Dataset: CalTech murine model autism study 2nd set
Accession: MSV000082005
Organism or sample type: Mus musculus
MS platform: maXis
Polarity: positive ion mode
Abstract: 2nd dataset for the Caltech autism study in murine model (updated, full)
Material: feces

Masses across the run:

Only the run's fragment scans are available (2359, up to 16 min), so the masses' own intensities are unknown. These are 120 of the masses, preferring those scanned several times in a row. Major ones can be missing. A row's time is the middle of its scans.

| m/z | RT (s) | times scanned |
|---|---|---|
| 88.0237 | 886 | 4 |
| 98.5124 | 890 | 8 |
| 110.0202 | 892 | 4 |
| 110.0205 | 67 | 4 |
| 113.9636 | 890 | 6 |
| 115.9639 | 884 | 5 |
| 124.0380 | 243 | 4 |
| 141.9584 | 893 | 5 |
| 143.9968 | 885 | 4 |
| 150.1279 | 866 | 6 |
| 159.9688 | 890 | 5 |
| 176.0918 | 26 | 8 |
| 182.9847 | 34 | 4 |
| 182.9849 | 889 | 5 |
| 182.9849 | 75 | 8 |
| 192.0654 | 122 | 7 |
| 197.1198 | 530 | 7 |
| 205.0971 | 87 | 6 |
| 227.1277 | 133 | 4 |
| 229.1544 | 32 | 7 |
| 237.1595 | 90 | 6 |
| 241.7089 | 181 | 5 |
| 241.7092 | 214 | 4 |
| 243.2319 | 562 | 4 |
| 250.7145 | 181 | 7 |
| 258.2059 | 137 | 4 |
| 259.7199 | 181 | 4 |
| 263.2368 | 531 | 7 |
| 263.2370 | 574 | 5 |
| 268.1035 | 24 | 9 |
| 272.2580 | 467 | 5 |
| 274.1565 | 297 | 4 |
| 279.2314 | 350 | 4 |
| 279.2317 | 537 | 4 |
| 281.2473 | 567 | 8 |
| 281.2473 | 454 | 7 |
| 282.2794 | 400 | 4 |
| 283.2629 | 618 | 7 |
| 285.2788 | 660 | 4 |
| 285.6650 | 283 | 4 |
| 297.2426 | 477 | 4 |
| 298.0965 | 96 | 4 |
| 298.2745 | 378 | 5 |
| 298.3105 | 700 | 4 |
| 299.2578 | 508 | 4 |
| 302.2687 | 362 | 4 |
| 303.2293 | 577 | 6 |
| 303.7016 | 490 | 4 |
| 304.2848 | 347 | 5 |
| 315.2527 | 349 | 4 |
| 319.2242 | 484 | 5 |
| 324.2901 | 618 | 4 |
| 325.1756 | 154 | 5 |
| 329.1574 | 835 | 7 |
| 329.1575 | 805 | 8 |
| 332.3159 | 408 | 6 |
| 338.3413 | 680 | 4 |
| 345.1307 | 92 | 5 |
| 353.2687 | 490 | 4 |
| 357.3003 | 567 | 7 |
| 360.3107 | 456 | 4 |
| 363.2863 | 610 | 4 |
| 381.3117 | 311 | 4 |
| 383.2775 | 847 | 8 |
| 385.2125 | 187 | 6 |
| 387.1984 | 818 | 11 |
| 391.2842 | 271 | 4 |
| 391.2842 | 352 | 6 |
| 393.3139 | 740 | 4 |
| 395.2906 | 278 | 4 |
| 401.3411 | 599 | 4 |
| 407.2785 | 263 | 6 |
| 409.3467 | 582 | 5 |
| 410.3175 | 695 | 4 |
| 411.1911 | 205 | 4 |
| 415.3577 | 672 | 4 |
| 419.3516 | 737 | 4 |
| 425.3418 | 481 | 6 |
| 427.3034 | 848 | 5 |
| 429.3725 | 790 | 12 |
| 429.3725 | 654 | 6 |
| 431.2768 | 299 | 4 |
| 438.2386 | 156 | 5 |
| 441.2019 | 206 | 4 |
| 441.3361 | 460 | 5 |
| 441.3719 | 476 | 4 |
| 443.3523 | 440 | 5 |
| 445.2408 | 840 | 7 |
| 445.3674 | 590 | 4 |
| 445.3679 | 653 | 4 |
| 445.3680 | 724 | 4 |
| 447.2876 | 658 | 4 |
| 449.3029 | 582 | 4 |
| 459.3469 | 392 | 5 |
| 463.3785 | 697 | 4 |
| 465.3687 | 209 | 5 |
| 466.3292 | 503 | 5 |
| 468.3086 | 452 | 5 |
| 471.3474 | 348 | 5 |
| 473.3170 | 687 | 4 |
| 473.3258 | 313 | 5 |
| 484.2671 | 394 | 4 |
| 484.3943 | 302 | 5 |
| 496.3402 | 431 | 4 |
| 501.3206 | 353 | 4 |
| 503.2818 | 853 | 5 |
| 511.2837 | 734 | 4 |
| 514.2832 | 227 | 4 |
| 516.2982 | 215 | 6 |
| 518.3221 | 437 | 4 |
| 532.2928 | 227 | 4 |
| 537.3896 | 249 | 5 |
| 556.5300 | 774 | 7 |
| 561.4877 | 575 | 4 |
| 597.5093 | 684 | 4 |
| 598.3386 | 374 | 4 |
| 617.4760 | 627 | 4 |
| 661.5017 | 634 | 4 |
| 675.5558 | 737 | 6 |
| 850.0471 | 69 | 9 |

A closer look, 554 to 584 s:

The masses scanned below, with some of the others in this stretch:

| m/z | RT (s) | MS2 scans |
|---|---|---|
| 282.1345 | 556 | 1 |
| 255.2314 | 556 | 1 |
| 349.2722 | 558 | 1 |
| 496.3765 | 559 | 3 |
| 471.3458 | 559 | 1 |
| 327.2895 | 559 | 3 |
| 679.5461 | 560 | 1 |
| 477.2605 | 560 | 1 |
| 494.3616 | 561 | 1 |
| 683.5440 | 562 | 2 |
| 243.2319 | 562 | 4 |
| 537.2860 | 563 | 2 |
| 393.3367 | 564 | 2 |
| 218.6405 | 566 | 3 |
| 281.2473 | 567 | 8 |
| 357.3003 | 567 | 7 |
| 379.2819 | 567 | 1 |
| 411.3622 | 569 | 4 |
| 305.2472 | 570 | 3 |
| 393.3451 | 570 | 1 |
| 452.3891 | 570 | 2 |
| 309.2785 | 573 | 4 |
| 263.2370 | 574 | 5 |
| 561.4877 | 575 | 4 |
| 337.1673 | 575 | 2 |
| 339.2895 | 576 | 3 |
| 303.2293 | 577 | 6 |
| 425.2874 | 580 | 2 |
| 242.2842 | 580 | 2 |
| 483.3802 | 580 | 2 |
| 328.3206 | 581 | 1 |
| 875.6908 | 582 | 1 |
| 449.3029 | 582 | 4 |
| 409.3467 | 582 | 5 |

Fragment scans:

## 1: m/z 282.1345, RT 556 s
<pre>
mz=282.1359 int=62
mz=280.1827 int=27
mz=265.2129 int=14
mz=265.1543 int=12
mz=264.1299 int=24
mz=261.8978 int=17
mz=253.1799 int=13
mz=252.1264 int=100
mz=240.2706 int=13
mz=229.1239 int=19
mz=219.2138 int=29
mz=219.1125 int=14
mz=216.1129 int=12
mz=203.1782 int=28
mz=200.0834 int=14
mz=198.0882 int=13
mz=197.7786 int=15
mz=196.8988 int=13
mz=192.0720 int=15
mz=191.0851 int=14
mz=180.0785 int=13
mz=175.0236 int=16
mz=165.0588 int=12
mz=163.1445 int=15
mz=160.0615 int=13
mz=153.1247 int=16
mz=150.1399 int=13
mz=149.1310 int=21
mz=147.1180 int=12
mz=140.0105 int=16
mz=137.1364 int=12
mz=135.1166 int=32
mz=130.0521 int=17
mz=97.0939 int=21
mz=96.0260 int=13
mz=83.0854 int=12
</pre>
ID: By mass alone: 163.1445 C7H19N2O2+, 135.1166 C10H15+, 83.0854 C6H11+. No formula scored well. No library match.

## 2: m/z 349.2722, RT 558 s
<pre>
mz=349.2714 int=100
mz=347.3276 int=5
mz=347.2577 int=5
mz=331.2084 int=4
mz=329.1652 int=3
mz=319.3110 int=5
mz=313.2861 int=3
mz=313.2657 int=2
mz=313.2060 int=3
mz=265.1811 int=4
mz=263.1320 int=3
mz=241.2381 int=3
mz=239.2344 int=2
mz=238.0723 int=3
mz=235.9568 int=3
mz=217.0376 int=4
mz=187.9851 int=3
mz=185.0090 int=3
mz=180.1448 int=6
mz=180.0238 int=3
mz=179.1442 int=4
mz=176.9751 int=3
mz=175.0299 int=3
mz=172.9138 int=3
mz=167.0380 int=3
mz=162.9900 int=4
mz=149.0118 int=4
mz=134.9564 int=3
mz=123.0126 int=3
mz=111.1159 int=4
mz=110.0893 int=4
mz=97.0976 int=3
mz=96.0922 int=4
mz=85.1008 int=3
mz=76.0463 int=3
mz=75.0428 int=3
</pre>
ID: Ion formula C20H38NaO3+; adduct and structure open. This ion alone may not settle the call.

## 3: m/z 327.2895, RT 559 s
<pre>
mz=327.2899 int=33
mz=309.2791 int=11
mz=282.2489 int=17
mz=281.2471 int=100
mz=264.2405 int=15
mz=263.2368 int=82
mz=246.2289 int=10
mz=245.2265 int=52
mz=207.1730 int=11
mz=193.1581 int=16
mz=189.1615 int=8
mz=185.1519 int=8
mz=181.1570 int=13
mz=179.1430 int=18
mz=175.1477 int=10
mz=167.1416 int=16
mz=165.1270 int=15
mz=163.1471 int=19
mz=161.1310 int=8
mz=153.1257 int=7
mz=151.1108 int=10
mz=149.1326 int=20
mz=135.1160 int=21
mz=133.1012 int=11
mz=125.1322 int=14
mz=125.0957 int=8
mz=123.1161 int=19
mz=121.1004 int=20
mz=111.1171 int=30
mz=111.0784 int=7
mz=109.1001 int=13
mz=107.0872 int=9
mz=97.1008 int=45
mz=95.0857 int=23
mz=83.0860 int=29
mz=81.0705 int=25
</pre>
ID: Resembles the [M+H]+ spectrum of FA 18:2 ethyl ester (m/z 309.2788); the precursor differs by +H2O. (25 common, 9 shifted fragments) Ion formula C20H39O3+. Reads as water added: a hydrated form, or a less dehydrated ion of the same compound. The formula is firmer than the structure.
Annotated peaks: 327.2899: C20H39O3+ (precursor); 309.2791: C20H37O2+ loss of H2O; 281.2471: C18H33O2+ loss of C2H6O; 263.2368: C18H31O+; 245.2265: C18H29+; 179.1430: C12H19O+; 175.1477: C13H19+; 165.1270: C11H17O+; 151.1108: C10H15O+; 149.1326: C11H17+; 135.1160: C10H15+; 133.1012: C10H13+; 125.1322: C9H17+; 125.0957: C8H13O+; 123.1161: C9H15+; 121.1004: C9H13+; 111.1171: C8H15+; 97.1008: C7H13+; 95.0857: C7H11+; 83.0860: C6H11+; 81.0705: C6H9+

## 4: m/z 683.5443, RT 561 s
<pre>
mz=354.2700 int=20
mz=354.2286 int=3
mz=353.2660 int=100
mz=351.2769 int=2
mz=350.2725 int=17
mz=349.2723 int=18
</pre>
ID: Ion formula C38H76NaO8+; adduct and structure open. Confidence 0.99.
Annotated peaks: 353.2660: C19H38NaO4+

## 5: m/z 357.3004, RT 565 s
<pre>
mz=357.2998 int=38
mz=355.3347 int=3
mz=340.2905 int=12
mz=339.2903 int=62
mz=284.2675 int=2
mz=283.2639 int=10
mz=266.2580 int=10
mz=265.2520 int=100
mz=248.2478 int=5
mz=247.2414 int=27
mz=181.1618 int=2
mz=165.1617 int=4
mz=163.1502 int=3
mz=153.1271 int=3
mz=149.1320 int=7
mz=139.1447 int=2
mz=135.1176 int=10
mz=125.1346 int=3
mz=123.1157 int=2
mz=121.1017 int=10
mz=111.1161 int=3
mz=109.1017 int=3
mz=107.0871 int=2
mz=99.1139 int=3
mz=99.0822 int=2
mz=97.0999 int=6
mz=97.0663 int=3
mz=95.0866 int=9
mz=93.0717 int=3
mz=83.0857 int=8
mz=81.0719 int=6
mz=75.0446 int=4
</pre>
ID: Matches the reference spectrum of MG 18:1: C21H40O4, ion [M+H]+.
Annotated peaks: 357.2998: C21H41O4+ (precursor); 339.2903: C21H39O3+ loss of H2O; 283.2639: C18H35O2+ loss of C3H6O2; 265.2520: C18H33O+ loss of C3H8O3; 247.2414: C18H31+; 153.1271: C10H17O+; 149.1320: C11H17+; 135.1176: C10H15+; 121.1017: C9H13+; 111.1161: C8H15+; 109.1017: C8H13+; 83.0857: C6H11+; 75.0446: C3H7O2+

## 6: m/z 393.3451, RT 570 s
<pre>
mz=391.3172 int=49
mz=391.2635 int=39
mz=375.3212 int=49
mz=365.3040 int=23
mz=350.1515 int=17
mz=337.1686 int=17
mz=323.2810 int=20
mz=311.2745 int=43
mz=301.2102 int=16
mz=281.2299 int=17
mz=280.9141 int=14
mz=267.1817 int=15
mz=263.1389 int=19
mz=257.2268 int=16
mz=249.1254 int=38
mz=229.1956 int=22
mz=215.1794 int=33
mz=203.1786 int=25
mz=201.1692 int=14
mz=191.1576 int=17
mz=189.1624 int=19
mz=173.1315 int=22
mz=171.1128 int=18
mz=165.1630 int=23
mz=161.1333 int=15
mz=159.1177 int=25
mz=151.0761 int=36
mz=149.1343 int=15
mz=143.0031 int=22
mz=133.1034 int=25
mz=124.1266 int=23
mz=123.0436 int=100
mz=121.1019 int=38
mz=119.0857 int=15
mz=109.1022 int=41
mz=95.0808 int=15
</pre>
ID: By mass alone: 171.1128 C8H15N2O2+, 151.0761 C9H11O2+, 121.1019 C9H13+, 119.0857 C9H11+. No formula scored well. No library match.

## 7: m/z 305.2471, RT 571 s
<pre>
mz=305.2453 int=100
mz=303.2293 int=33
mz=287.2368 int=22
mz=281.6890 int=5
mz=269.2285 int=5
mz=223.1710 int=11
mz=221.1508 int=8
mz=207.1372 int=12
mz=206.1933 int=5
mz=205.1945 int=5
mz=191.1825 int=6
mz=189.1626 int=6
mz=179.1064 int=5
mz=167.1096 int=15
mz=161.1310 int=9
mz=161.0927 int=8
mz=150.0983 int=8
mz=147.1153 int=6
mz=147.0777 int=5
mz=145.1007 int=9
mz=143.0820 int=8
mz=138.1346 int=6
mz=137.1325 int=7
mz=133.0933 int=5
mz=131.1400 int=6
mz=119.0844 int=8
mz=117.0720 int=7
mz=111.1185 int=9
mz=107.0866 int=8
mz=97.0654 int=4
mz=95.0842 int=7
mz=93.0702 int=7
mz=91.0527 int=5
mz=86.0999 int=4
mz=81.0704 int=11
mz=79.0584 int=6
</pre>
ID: Mass differences fit H2O to 287.2368. By mass alone: 145.1007 C11H13+, 137.1325 C10H17+, 97.0654 C6H9O+, 93.0702 C7H9+, 81.0704 C6H9+. No formula scored well. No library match.

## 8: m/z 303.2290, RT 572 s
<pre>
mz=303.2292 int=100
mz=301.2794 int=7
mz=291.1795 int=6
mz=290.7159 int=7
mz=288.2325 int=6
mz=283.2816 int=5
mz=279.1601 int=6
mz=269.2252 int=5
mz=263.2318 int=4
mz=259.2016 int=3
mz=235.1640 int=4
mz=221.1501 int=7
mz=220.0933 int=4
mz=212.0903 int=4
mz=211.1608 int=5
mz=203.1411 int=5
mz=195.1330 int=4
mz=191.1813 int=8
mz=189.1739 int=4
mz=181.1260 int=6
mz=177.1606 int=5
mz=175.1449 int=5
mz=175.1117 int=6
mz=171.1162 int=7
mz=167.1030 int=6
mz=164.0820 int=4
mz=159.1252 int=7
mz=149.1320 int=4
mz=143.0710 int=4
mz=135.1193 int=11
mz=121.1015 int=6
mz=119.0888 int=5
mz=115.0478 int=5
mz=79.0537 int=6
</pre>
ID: Ion formula C18H32NaO2+; adduct and structure open. This ion alone may not settle the call.

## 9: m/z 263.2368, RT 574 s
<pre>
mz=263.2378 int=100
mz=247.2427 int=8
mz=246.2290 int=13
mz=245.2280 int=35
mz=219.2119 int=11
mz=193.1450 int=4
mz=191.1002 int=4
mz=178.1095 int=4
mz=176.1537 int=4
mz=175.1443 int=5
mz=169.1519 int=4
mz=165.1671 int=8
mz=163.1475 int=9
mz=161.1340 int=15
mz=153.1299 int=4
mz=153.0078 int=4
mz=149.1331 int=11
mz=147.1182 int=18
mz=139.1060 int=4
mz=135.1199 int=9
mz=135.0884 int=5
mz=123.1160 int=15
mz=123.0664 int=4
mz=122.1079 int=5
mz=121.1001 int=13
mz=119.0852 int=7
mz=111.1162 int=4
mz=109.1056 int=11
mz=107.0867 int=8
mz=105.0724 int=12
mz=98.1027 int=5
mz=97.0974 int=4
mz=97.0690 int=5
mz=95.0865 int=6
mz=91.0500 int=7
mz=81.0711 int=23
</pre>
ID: Ion formula C18H31O+; adduct and structure open. Possibly formed in the source.

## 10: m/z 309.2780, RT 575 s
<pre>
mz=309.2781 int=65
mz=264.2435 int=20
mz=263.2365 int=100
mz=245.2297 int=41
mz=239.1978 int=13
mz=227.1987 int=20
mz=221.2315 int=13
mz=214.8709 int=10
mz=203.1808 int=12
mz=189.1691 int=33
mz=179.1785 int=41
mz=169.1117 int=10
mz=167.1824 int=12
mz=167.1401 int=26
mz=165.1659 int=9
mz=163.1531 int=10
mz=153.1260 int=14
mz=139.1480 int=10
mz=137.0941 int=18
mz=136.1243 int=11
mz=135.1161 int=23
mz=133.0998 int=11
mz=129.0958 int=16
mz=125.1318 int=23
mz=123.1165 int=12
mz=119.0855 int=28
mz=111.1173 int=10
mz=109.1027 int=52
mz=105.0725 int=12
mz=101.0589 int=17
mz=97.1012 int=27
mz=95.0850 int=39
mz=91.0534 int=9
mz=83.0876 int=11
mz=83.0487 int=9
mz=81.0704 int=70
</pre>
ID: Ion C20H37O2+, likely [M+H]+ of C20H36O2; structure open. Confidence 0.76. Class: Fatty Acyls. A better scan would help confirm this.
Annotated peaks: 309.2781: C20H37O2+ (precursor); 263.2365: C18H31O+ loss of C2H6O; 179.1785: C13H23+; 139.1480: C10H19+; 135.1161: C10H15+; 125.1318: C9H17+; 123.1165: C9H15+; 119.0855: C9H11+; 111.1173: C8H15+; 101.0589: C5H9O2+; 97.1012: C7H13+; 95.0850: C7H11+; 91.0534: C7H7+; 83.0487: C5H7O+; 81.0704: C6H9+

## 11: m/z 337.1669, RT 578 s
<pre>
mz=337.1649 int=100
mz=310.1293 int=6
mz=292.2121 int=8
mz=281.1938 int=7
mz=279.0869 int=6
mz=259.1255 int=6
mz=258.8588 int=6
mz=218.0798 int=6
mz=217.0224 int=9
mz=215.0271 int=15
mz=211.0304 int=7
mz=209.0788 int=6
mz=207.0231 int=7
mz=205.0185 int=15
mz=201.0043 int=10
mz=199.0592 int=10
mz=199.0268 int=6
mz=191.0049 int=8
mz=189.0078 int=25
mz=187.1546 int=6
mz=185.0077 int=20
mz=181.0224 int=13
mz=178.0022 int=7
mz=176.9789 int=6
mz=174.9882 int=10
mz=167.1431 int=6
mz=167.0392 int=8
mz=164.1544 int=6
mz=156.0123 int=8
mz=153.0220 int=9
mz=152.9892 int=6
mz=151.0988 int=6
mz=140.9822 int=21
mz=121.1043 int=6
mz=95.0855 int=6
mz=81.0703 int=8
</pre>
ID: By mass alone: 167.1431 C11H19O+, 95.0855 C7H11+, 81.0703 C6H9+. No formula scored well. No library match.

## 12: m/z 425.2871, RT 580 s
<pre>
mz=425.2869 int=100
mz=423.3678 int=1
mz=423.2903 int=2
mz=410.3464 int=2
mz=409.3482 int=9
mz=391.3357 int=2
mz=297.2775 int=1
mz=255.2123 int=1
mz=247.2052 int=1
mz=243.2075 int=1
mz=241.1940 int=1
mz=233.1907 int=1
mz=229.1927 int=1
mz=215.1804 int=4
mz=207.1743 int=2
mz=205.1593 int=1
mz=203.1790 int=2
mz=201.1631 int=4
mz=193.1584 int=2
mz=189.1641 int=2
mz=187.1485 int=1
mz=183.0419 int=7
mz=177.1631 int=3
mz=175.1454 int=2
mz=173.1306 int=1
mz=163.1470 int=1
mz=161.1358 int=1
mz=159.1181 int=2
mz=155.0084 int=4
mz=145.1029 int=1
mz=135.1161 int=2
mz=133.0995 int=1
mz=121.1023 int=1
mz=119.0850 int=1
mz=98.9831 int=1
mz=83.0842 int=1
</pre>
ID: By mass alone: 119.0850 C9H11+. No formula scored well. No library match.

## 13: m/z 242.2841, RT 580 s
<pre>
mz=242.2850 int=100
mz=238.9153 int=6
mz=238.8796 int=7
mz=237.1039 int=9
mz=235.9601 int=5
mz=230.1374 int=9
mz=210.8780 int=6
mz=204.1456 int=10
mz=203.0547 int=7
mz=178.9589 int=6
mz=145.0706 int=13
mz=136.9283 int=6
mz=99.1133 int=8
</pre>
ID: Ion formula probably C16H36N+.

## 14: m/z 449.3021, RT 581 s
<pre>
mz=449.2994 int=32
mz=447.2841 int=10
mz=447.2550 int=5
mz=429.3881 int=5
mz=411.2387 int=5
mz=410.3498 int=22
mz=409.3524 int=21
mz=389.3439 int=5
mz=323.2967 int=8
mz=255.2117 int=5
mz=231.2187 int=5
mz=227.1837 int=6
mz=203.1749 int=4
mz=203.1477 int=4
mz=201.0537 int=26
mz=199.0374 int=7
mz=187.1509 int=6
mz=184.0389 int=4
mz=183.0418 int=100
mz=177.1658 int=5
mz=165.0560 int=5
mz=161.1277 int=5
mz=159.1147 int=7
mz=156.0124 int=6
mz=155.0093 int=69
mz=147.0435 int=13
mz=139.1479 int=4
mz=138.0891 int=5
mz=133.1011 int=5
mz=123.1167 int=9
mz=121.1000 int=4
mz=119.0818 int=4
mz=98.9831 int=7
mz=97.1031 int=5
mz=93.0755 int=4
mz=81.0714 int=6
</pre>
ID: By mass alone: 133.1011 C10H13+, 123.1167 C9H15+. No formula scored well. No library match.

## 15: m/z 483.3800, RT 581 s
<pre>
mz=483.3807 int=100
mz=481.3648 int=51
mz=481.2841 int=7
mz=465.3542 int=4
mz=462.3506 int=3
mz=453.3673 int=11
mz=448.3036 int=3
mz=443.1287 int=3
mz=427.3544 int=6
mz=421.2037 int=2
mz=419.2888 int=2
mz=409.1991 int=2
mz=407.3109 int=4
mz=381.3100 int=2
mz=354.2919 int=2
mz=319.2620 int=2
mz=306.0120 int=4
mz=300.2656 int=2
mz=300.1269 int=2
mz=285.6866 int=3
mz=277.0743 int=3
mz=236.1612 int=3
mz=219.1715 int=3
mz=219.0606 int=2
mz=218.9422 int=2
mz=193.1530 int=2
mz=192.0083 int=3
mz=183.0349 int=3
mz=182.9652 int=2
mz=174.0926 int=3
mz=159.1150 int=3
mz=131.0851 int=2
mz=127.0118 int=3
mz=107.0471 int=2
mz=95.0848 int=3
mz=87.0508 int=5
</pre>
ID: Ion formula probably C30H52NaO3+. A better scan would help confirm this.

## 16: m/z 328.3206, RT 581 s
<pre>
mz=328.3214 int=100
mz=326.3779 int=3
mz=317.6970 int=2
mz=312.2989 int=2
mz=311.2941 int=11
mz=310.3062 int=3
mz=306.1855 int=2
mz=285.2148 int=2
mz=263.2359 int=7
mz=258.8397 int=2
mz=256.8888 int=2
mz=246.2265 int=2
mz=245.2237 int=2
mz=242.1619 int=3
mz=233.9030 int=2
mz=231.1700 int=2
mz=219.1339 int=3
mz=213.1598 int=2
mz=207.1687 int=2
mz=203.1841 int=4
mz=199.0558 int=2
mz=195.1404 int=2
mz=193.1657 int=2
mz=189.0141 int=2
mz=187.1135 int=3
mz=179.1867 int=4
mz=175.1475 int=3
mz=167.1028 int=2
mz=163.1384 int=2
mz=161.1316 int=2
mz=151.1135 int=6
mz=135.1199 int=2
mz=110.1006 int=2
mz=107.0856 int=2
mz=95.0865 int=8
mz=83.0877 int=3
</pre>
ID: Ion formula C20H42NO2+; adduct and structure open.

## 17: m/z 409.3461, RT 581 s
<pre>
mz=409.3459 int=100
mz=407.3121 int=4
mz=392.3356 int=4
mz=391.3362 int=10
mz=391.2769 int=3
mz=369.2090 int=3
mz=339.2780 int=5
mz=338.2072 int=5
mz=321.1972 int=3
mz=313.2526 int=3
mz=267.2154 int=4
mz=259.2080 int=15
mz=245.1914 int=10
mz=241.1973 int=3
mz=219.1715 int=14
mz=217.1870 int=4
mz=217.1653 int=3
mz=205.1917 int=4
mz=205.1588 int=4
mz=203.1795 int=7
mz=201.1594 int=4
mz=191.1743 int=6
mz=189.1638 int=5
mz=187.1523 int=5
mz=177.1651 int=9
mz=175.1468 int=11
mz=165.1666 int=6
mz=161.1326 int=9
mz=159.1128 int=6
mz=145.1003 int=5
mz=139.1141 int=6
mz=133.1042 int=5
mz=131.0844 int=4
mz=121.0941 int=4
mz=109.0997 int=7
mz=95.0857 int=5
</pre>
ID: Ion formula probably C29H45O+. A better scan would help confirm this.

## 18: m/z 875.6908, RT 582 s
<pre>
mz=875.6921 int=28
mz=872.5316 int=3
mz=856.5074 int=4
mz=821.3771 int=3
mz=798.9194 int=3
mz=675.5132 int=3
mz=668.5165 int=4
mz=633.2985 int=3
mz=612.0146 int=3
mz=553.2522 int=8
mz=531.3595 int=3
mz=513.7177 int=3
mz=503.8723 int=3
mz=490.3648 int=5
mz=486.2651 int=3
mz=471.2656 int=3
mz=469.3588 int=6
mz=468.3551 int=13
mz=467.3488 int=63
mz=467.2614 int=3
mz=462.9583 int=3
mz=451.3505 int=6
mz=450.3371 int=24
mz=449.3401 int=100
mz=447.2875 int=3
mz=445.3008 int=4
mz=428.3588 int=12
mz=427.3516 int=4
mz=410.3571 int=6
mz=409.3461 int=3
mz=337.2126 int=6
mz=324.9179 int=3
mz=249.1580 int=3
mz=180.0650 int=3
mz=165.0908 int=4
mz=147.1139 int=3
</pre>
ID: Ion formula probably C58H92NaO4+. This ion alone may not settle the call. Confidence 0.80.
Annotated peaks: 875.6921: C58H92NaO4+ (precursor); 467.3488: C29H48NaO3+; 337.2126: C21H30NaO2+; 165.0908: C10H13O2+

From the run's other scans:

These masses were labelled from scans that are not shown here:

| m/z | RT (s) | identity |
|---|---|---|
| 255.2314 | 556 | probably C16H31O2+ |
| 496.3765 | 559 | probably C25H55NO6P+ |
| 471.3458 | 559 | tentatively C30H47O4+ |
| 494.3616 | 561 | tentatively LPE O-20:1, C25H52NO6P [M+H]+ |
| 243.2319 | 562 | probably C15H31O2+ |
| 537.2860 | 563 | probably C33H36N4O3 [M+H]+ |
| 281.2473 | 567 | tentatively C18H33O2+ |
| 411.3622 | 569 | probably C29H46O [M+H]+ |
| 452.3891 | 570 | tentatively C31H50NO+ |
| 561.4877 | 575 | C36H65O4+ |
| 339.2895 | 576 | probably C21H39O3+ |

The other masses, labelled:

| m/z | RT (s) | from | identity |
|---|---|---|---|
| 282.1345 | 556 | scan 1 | unknown |
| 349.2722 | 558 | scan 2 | probably C20H38NaO3+ |
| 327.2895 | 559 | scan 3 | C20H39O3+ |
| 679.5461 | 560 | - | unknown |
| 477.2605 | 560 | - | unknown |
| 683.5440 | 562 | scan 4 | C38H76NaO8+ |
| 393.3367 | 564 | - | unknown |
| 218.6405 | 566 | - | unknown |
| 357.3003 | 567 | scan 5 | putatively MG 18:1, C21H40O4 [M+H]+ |
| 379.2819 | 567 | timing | probably [M+Na]+ of the molecule that gives 357.3003 (putatively MG 18:1) |
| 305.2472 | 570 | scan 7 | unknown |
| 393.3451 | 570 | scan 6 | unknown |
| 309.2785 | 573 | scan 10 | probably C20H36O2 [M+H]+ |
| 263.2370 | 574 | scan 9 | probably C18H31O+ |
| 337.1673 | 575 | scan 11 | unknown |
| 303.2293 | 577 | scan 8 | probably C18H32NaO2+ |
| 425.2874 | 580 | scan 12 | unknown |
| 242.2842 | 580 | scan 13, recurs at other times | tentatively C16H36N+ (perhaps background, or a peak's tail) |
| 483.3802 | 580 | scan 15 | tentatively C30H52NaO3+ |
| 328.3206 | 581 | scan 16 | probably C20H42NO2+ |
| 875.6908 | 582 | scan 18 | tentatively C58H92NaO4+ |
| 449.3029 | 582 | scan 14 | unknown |
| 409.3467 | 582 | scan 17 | tentatively C29H45O+ |

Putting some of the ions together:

- At 567 s, 2 masses probably come from one molecule, putatively MG 18:1 (C21H40O4): 357.3003 [M+H]+ and 379.2819 [M+Na]+.